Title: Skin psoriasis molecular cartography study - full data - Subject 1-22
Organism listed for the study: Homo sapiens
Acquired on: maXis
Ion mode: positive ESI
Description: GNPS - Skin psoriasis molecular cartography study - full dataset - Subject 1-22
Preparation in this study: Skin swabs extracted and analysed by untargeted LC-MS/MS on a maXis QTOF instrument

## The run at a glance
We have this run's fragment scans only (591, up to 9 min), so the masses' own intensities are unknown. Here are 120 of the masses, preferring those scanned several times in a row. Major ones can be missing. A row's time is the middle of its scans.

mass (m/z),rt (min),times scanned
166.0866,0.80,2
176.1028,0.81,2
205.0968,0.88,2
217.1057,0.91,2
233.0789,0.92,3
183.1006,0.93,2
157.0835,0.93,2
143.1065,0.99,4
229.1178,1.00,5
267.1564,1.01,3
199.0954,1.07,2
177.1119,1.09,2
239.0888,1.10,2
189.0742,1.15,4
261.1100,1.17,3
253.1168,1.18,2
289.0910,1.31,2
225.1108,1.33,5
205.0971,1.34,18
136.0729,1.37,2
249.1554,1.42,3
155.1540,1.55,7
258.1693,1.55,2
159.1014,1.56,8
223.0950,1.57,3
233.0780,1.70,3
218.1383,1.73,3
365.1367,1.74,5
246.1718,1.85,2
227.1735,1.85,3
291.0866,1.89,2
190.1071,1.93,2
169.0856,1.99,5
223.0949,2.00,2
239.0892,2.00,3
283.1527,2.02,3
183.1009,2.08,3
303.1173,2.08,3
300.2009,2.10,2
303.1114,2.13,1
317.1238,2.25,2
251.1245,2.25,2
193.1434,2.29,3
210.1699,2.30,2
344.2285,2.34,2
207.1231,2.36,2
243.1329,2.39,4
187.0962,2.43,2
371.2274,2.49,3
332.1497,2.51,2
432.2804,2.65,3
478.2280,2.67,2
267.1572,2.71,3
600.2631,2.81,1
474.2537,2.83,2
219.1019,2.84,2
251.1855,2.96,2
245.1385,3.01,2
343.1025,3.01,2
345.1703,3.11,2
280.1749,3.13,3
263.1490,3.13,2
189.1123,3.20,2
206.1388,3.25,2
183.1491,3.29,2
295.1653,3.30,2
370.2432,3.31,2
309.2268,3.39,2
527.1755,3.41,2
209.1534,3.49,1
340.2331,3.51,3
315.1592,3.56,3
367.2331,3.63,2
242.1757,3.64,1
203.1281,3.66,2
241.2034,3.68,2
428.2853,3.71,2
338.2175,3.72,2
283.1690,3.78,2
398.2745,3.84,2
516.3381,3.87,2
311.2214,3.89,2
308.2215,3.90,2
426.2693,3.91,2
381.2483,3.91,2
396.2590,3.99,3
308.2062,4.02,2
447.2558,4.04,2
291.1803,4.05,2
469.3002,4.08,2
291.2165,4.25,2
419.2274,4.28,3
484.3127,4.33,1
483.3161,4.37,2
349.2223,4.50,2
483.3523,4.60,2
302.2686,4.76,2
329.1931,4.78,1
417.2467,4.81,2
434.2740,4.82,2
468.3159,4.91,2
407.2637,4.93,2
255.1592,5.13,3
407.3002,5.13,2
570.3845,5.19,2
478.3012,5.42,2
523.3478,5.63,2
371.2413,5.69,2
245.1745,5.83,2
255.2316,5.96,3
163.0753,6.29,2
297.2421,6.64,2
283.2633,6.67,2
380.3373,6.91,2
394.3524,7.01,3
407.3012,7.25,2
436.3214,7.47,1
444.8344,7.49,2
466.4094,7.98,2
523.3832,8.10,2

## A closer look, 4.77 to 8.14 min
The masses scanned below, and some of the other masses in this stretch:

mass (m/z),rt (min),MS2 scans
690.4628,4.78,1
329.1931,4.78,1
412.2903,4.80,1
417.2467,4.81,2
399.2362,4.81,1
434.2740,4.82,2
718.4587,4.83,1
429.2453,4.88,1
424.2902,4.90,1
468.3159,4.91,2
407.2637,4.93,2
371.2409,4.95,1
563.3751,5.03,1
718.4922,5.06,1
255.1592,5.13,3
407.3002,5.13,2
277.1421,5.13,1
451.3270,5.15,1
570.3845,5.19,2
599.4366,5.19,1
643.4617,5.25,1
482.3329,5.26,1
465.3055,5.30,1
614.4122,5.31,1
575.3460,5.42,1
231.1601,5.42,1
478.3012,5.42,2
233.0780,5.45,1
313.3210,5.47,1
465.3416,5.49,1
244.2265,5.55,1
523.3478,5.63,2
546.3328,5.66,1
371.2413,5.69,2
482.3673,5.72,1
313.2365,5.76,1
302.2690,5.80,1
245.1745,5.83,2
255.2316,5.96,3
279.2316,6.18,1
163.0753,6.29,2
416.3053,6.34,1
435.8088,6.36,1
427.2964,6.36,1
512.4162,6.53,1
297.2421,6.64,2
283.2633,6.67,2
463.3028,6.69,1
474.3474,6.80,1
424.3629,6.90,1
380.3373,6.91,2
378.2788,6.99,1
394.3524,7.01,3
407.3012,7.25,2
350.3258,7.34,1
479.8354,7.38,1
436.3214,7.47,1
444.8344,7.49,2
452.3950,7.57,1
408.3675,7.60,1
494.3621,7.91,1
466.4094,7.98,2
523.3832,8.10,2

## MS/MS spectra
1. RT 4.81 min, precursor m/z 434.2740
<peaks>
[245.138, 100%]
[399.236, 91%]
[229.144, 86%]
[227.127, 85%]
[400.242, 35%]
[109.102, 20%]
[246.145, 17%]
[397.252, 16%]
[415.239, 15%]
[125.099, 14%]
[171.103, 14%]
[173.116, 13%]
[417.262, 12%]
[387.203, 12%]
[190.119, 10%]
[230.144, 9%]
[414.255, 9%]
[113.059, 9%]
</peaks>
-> Ion formula probably C21H40NO8+.
Assigned peaks: m/z 109.102 C8H13+ | m/z 113.059 C6H9O2+ | m/z 171.103 C9H15O3+ | m/z 173.116 C9H17O3+ | m/z 227.127 C12H19O4+ | m/z 229.144 C12H21O4+ | m/z 245.138 C12H21O5+ | m/z 399.236 C21H35O7+

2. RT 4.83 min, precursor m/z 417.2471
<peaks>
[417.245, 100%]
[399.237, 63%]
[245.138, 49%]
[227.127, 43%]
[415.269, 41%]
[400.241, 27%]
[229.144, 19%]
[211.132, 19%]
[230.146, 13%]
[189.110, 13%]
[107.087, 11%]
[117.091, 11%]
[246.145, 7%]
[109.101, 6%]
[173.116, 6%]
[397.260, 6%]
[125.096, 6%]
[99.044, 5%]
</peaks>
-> Ion formula probably C21H37O8+. This ion alone may not settle the call.
Assigned peaks: m/z 99.044 C5H7O2+ | m/z 109.101 C8H13+ | m/z 117.091 C6H13O2+ | m/z 125.096 C8H13O+ | m/z 211.132 C12H19O3+ | m/z 227.127 C12H19O4+ | m/z 229.144 C12H21O4+ | m/z 245.138 C12H21O5+ | m/z 399.237 C21H35O7+ | m/z 417.245 precursor

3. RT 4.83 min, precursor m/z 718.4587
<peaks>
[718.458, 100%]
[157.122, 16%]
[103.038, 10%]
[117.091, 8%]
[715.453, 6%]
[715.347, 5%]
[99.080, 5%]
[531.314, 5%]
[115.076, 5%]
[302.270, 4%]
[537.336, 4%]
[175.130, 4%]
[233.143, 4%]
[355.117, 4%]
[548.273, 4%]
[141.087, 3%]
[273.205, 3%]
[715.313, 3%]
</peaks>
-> By mass alone: 115.076 C6H11O2+, 103.038 C4H7O3+.

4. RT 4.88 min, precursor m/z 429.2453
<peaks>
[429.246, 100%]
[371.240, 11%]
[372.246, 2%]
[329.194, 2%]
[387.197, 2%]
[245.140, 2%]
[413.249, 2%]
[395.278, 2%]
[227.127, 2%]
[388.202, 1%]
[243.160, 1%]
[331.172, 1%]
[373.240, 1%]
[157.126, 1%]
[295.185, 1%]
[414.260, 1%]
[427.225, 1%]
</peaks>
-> C20H38NaO8+; most likely C20H38O8 as [M+Na]+. No structure assigned. This ion alone may not settle the call.
Assigned peaks: m/z 243.160 C13H23O4+ | m/z 245.140 C12H21O5+ | m/z 331.172 C14H28NaO7+ | m/z 387.197 C17H32NaO8+ | m/z 429.246 precursor

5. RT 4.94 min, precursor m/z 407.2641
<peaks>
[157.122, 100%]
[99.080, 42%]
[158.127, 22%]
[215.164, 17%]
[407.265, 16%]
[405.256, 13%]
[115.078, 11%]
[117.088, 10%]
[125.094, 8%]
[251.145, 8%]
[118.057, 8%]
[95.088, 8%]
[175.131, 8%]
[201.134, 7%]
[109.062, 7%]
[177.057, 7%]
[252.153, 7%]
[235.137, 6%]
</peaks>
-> Elutes with scan 4, and the two masses fit one molecule, C20H38O8, as [M+Na]+ there and [M+H]+ here. So this ion is probably C20H39O8+.
Assigned peaks: m/z 99.080 C6H11O+ | m/z 157.122 C9H17O2+ | m/z 215.164 C12H23O3+ | m/z 407.265 precursor

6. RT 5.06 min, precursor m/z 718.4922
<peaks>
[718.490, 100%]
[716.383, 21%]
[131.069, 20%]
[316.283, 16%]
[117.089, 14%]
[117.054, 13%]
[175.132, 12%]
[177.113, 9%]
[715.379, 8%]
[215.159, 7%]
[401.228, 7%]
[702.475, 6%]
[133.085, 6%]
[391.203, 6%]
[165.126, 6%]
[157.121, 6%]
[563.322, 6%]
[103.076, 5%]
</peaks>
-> By mass alone: 117.054 C5H9O3+, 103.076 C5H11O2+.

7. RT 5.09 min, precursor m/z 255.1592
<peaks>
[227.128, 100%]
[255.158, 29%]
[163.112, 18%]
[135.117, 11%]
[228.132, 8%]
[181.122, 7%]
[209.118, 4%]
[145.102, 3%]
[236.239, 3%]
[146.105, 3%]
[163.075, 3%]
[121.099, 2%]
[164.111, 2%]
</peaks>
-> C14H23O4+; most likely C14H22O4 as [M+H]+. No structure assigned. This scan alone may not settle the call.
Assigned peaks: m/z 135.117 C10H15+ | m/z 163.112 C11H15O+ | m/z 181.122 C11H17O2+ | m/z 227.128 C12H19O4+ | m/z 255.158 precursor

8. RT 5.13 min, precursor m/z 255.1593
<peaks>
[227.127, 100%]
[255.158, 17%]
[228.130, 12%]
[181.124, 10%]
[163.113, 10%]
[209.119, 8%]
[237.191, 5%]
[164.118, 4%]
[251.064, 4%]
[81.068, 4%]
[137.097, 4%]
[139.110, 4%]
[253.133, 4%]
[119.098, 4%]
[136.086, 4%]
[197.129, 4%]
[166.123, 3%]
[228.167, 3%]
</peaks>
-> C14H23O4+; most likely C14H22O4 as [M+H]+. No structure assigned. This scan alone may not settle the call.
Assigned peaks: m/z 227.127 C12H19O4+ | m/z 255.158 precursor

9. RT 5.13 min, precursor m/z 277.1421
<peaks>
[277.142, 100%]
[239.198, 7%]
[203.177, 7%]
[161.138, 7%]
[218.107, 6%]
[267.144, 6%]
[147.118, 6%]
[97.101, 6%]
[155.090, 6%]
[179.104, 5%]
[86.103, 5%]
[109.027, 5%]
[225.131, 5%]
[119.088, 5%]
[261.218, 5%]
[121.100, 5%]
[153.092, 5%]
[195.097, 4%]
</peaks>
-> Comes out with scan 7, and together they fit one molecule, C14H22O4, as [M+H]+ there and [M+Na]+ here. That would make the ion C14H22NaO4+.

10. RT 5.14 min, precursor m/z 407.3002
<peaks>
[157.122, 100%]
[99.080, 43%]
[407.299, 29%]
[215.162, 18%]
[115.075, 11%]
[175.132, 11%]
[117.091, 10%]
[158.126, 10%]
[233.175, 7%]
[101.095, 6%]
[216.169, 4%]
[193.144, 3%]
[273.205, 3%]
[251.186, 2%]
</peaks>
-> C21H43O7+; most likely C21H42O7 as [M+H]+. No structure assigned.
Assigned peaks: m/z 99.080 C6H11O+ | m/z 101.095 C6H13O+ | m/z 115.075 C6H11O2+ | m/z 117.091 C6H13O2+ | m/z 157.122 C9H17O2+ | m/z 175.132 C9H19O3+ | m/z 215.162 C12H23O3+ | m/z 233.175 C12H25O4+ | m/z 407.299 precursor
Candidates for C21H42O7 [M+H]+, with the chance of each: 0.45 C=CCOCC(C)OCC(C)OCC(C)OCC(C)OCC(C)OCC(C)O | 0.55 other

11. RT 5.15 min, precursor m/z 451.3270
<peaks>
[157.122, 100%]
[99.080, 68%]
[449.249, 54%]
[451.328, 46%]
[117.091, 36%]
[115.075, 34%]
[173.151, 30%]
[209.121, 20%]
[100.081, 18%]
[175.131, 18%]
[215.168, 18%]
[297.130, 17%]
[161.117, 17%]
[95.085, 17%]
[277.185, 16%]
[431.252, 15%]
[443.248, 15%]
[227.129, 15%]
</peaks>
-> By mass alone: 95.085 C7H11+.

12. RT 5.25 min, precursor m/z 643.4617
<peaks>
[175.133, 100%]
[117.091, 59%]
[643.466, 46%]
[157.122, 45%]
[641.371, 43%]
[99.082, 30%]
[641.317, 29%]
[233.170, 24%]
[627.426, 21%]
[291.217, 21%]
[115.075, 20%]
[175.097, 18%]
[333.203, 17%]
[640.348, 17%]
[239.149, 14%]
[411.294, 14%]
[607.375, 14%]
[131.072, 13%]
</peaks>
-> Ion formula probably C32H67O12+.
Assigned peaks: m/z 115.075 C6H11O2+ | m/z 117.091 C6H13O2+ | m/z 157.122 C9H17O2+ | m/z 175.097 C8H15O4+ | m/z 175.133 C9H19O3+ | m/z 239.149 C10H23O6+ | m/z 291.217 C15H31O5+ | m/z 333.203 C20H29O4+ | m/z 411.294 C20H43O8+ | m/z 627.426 C31H63O12+ | m/z 643.466 precursor

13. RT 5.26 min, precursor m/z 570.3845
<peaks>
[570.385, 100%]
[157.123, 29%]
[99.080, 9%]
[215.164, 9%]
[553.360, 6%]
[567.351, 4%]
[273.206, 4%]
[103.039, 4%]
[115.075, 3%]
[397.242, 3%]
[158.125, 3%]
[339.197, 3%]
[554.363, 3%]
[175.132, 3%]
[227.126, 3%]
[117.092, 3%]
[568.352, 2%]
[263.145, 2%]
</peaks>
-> Ion formula probably C27H56NO11+.
Assigned peaks: m/z 99.080 C6H11O+ | m/z 103.039 C4H7O3+ | m/z 115.075 C6H11O2+ | m/z 117.092 C6H13O2+ | m/z 157.123 C9H17O2+ | m/z 175.132 C9H19O3+ | m/z 215.164 C12H23O3+ | m/z 227.126 C12H19O4+ | m/z 273.206 C15H29O4+ | m/z 397.242 C18H37O9+ | m/z 553.360 C27H53O11+ | m/z 570.385 precursor

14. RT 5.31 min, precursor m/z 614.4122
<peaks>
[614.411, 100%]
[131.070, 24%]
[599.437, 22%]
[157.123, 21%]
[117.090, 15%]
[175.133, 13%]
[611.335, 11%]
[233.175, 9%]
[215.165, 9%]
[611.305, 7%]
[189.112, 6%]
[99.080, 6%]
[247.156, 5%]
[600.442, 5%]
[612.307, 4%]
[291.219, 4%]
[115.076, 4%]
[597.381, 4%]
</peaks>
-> By mass alone: 115.076 C6H11O2+.

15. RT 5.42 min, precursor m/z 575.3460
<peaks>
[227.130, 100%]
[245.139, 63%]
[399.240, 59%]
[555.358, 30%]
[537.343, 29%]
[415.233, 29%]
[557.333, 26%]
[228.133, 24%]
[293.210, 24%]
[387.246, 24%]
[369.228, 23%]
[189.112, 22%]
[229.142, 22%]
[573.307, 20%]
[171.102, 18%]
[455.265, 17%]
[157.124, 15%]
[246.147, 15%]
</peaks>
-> Ion formula probably C29H51O11+. This ion alone may not settle the call.
Assigned peaks: m/z 171.102 C9H15O3+ | m/z 189.112 C9H17O4+ | m/z 229.142 C12H21O4+ | m/z 245.139 C12H21O5+ | m/z 293.210 C18H29O3+ | m/z 369.228 C20H33O6+ | m/z 399.240 C21H35O7+ | m/z 415.233 C21H35O8+ | m/z 455.265 C24H39O8+ | m/z 557.333 C29H49O10+

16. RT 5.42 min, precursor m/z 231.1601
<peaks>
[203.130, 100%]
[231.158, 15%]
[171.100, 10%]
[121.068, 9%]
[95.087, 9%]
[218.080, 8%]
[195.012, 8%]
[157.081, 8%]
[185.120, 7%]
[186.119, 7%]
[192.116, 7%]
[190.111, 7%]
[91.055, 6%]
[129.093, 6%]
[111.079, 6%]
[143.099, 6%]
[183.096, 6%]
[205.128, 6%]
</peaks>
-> Ion formula C12H23O4+; adduct and structure open. This scan alone may not settle the call.

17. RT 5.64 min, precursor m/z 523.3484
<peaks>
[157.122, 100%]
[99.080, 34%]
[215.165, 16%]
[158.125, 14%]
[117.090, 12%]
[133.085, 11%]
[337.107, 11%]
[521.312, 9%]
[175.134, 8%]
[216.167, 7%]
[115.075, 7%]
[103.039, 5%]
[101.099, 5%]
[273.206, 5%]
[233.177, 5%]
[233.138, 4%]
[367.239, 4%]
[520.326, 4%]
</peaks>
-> C26H51O10+; most likely C26H50O10 as [M+H]+. No structure assigned.
Assigned peaks: m/z 99.080 C6H11O+ | m/z 103.039 C4H7O3+ | m/z 115.075 C6H11O2+ | m/z 117.090 C6H13O2+ | m/z 133.085 C6H13O3+ | m/z 157.122 C9H17O2+ | m/z 175.134 C9H19O3+ | m/z 215.165 C12H23O3+ | m/z 233.138 C11H21O5+ | m/z 273.206 C15H29O4+

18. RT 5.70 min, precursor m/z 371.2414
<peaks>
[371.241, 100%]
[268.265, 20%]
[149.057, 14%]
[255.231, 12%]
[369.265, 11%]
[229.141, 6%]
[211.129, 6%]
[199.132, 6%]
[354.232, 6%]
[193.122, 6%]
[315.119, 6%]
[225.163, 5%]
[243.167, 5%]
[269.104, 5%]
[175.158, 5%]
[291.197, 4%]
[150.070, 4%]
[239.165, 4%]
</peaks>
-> No annotation.

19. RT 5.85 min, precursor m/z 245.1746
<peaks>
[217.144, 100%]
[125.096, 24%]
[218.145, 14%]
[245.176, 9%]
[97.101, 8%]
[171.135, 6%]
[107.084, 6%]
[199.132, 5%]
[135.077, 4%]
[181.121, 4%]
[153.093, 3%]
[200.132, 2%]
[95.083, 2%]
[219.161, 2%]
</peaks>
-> Likely Diethyl azelate, CCOC(=O)CCCCCCCC(=O)OCC (C13H24O4, [M+H]+).
Assigned peaks: m/z 97.101 C7H13+ | m/z 125.096 C8H13O+ | m/z 199.132 C11H19O3+ | m/z 217.144 C11H21O4+ | m/z 245.176 precursor
Candidates for C13H24O4 [M+H]+, with the chance of each: 0.81 Diethyl azelate, CCOC(=O)CCCCCCCC(=O)OCC | 0.19 other

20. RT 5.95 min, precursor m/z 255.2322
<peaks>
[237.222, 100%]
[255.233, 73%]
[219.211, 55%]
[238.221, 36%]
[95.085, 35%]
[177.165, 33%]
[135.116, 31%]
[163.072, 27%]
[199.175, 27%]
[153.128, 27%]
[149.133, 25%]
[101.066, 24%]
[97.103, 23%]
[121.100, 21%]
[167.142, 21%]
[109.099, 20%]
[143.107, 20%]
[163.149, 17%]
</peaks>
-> Ion formula C16H31O2+; adduct and structure open. Some main peaks are unassigned, so the spectrum may be mixed.

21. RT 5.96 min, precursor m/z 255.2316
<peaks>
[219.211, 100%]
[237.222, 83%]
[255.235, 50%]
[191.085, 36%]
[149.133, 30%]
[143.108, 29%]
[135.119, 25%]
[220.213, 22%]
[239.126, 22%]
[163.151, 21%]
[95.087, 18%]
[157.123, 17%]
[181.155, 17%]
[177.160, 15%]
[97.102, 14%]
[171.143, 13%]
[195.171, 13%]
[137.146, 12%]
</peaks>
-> Ion formula C16H31O2+; adduct and structure open.

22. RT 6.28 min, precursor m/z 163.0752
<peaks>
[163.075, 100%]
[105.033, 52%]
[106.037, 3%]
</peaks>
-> Ion formula C10H11O2+; adduct and structure open.
Assigned peaks: m/z 105.033 C7H5O+ | m/z 163.075 precursor
Candidates, with the chance of each: 0.24 Allyl benzoate, C=CCOC(=O)c1ccccc1 as [M+H]+ | 0.11 Benzoylacetone, CC(=O)CC(=O)c1ccccc1 as [M+H]+ | 0.06 3-hydroxypropyl benzoate, O=C(OCCCO)c1ccccc1 as [M+H-H2O]+ | 0.59 other

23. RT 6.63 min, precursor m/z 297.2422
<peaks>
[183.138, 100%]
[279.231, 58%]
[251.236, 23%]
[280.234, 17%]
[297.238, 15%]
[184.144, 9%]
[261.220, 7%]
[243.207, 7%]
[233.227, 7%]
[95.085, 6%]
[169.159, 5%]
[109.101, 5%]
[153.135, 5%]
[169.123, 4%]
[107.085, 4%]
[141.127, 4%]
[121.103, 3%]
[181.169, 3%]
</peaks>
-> Ion formula C18H33O3+; adduct and structure open.
Assigned peaks: m/z 95.085 C7H11+ | m/z 107.085 C8H11+ | m/z 109.101 C8H13+ | m/z 169.123 C10H17O2+ | m/z 169.159 C11H21O+ | m/z 183.138 C11H19O2+ | m/z 233.227 C17H29+ | m/z 251.236 C17H31O+ | m/z 261.220 C18H29O+ | m/z 279.231 C18H31O2+

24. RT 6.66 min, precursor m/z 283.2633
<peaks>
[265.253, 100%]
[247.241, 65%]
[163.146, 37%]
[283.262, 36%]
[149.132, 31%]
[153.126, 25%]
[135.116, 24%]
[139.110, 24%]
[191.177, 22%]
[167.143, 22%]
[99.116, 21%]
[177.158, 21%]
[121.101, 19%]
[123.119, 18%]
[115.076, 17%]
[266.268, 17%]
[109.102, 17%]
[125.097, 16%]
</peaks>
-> C18H35O2+; most likely C18H34O2 as [M+H]+. No structure assigned.
Assigned peaks: m/z 99.116 C7H15+ | m/z 109.102 C8H13+ | m/z 115.076 C6H11O2+ | m/z 121.101 C9H13+ | m/z 125.097 C8H13O+ | m/z 135.116 C10H15+ | m/z 149.132 C11H17+ | m/z 153.126 C10H17O+ | m/z 167.143 C11H19O+ | m/z 247.241 C18H31+ | m/z 265.253 C18H33O+ | m/z 283.262 precursor

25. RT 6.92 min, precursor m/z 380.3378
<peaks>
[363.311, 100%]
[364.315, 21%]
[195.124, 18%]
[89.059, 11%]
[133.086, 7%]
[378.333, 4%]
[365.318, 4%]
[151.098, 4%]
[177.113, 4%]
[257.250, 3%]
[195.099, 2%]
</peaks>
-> [M+NH4]+ of C20H42O5; probably 3,6,9,12-Tetraoxatetracosan-1-ol, CCCCCCCCCCCCOCCOCCOCCOCCO or a near isomer. Likely class: Organooxygen compounds. This scan alone may not settle the call.
Assigned peaks: m/z 363.311 C20H43O5+

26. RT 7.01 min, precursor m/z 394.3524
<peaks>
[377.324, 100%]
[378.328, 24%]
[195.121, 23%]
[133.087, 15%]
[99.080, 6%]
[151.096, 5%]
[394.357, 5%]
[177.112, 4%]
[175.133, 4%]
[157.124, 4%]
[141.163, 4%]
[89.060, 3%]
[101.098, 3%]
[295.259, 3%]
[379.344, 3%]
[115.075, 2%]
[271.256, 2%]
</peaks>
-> C21H48NO5+; most likely C21H44O5 as [M+NH4]+. No structure assigned.
Assigned peaks: m/z 99.080 C6H11O+ | m/z 151.096 C6H15O4+ | m/z 175.133 C9H19O3+ | m/z 377.324 C21H45O5+
Candidates for C21H44O5 [M+NH4]+, with the chance of each: 0.24 2-[2-[2-(2-tridecoxyethoxy)ethoxy]ethoxy]ethanol, CCCCCCCCCCCCCOCCOCCOCCOCCO | 0.10 2-[2-[2-[2-(11-methyldodecoxy)ethoxy]ethoxy]ethoxy]ethanol, CC(C)CCCCCCCCCCOCCOCCOCCOCCO | 0.03 CCCCCCCCCC(C)CCOCCOCCOCCOCCO (in silico) | 0.63 other

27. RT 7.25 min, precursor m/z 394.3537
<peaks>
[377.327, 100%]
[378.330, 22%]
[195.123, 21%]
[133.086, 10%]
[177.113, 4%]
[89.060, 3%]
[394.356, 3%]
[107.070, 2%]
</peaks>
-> C21H48NO5+; most likely C21H44O5 as [M+NH4]+. No structure assigned.
Assigned peaks: m/z 195.123 C8H19O5+ | m/z 377.327 C21H45O5+ | m/z 394.356 precursor
Candidates for C21H44O5 [M+NH4]+, with the chance of each: 0.26 2-[2-[2-(2-tridecoxyethoxy)ethoxy]ethoxy]ethanol, CCCCCCCCCCCCCOCCOCCOCCOCCO | 0.03 2-[2-[2-[2-(11-methyldodecoxy)ethoxy]ethoxy]ethoxy]ethanol, CC(C)CCCCCCCCCCOCCOCCOCCOCCO | 0.71 other

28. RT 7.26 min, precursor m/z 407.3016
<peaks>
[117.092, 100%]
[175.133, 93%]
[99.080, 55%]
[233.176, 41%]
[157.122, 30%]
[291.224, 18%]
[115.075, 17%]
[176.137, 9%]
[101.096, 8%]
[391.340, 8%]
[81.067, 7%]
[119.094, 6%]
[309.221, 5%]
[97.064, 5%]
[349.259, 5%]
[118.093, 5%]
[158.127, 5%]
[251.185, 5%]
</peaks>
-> Ion formula C21H43O7+; adduct and structure open. Likely class: Organooxygen compounds.
Assigned peaks: m/z 97.064 C6H9O+ | m/z 99.080 C6H11O+ | m/z 101.096 C6H13O+ | m/z 115.075 C6H11O2+ | m/z 117.092 C6H13O2+ | m/z 157.122 C9H17O2+ | m/z 175.133 C9H19O3+ | m/z 233.176 C12H25O4+ | m/z 251.185 C12H27O5+ | m/z 349.259 C18H37O6+
Candidates, with the chance of each: 0.07 PPG (7), CC(O)COC(C)COC(C)COC(C)COC(C)COC(C)COC(C)CO as [M+H-H2O]+ | 0.03 C=CCOCC(C)OCC(C)OCC(C)OCC(C)OCC(C)OCC(C)O as [M+H]+ | 0.90 other

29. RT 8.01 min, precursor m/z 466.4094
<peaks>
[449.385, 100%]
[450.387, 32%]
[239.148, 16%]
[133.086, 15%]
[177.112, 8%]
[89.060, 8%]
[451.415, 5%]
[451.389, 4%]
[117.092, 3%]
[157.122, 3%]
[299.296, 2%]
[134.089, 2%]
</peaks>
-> Tentatively CCCCCCCCCCCCCCCOCCOCCOCCOCCOCCO or a related isomer (C25H52O6, [M+NH4]+).
Assigned peaks: m/z 239.148 C10H23O6+ | m/z 449.385 C25H53O6+

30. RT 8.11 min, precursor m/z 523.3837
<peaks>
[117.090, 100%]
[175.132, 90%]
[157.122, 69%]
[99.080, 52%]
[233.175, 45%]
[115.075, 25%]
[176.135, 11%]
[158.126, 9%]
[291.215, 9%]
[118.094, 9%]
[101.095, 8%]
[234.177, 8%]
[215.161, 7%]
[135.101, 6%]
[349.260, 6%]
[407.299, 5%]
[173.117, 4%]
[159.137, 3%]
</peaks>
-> C27H55O9+; most likely C27H54O9 as [M+H]+. No structure assigned. Likely class: Organooxygen compounds.
Assigned peaks: m/z 99.080 C6H11O+ | m/z 101.095 C6H13O+ | m/z 115.075 C6H11O2+ | m/z 117.090 C6H13O2+ | m/z 135.101 C6H15O3+ | m/z 157.122 C9H17O2+ | m/z 175.132 C9H19O3+ | m/z 233.175 C12H25O4+ | m/z 291.215 C15H31O5+ | m/z 349.260 C18H37O6+ | m/z 407.299 C21H43O7+

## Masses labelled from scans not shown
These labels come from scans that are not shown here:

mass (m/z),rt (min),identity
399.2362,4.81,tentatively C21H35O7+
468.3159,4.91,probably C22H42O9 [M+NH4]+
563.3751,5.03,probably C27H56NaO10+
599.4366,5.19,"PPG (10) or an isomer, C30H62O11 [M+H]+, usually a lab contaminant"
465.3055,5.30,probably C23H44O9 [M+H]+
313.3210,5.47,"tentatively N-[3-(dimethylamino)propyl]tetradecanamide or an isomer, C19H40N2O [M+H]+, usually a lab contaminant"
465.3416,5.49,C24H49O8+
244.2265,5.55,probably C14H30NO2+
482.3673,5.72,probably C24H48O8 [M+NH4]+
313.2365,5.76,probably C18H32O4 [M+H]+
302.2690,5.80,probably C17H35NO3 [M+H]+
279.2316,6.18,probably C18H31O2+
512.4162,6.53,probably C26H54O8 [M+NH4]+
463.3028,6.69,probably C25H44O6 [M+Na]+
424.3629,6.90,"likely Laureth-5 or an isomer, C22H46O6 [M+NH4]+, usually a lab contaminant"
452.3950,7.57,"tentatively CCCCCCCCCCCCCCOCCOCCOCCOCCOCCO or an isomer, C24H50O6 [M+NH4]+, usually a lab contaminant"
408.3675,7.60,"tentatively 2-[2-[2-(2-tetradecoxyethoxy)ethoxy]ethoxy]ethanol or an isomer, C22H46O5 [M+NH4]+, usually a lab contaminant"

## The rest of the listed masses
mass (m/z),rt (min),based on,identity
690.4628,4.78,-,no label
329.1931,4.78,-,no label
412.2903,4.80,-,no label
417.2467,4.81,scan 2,tentatively C21H37O8+
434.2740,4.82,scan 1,tentatively C21H40NO8+
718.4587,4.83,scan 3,no label
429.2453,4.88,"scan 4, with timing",probably [M+Na]+ of the molecule that gives 407.2637 (C20H38O8)
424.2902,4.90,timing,probably [M+NH4]+ of the molecule that gives 407.2637 (C20H38O8)
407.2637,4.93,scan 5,probably C20H38O8 [M+H]+
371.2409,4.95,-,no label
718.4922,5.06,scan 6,no label
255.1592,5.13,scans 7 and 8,probably C14H22O4 [M+H]+
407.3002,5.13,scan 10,probably C21H42O7 [M+H]+
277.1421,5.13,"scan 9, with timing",probably [M+Na]+ of the molecule that gives 255.1592 (C14H22O4)
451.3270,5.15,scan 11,no label
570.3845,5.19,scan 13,tentatively C27H56NO11+
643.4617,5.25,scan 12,tentatively C32H67O12+
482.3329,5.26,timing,probably [M+NH4]+ of the molecule that gives 465.3055 (C23H44O9)
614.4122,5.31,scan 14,no label
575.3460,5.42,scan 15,tentatively C29H51O11+
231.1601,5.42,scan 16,probably C12H23O4+
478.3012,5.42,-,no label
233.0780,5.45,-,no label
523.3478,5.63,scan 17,probably C26H50O10 [M+H]+
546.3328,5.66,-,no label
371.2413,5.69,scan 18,no label
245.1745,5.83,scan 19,"likely Diethyl azelate, C13H24O4 [M+H]+, usually a lab contaminant"
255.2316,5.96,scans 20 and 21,probably C16H31O2+ (the spectrum may be mixed)
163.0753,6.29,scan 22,C10H11O2+
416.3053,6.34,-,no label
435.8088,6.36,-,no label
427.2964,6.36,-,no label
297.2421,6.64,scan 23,C18H33O3+
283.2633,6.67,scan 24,probably C18H34O2 [M+H]+
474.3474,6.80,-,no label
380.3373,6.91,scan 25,"likely 3,6,9,12-Tetraoxatetracosan-1-ol or an isomer, C20H42O5 [M+NH4]+, usually a lab contaminant"
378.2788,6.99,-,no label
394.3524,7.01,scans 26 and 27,probably C21H44O5 [M+NH4]+
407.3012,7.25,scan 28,C21H43O7+
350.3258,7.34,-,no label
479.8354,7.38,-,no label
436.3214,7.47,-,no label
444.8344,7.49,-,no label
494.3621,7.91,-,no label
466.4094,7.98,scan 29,"tentatively CCCCCCCCCCCCCCCOCCOCCOCCOCCOCCO or an isomer, C25H52O6 [M+NH4]+, usually a lab contaminant"
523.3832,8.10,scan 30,probably C27H54O9 [M+H]+

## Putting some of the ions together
- At 4.93 min, 3 masses probably come from one molecule, C20H38O8: 407.2637 [M+H]+, 429.2453 [M+Na]+ and 424.2902 [M+NH4]+.
- At 5.13 min, 2 masses probably come from one molecule, C14H22O4: 255.1592 [M+H]+ and 277.1421 [M+Na]+.
- At 5.30 min, 2 masses probably come from one molecule, C23H44O9: 465.3055 [M+H]+ and 482.3329 [M+NH4]+.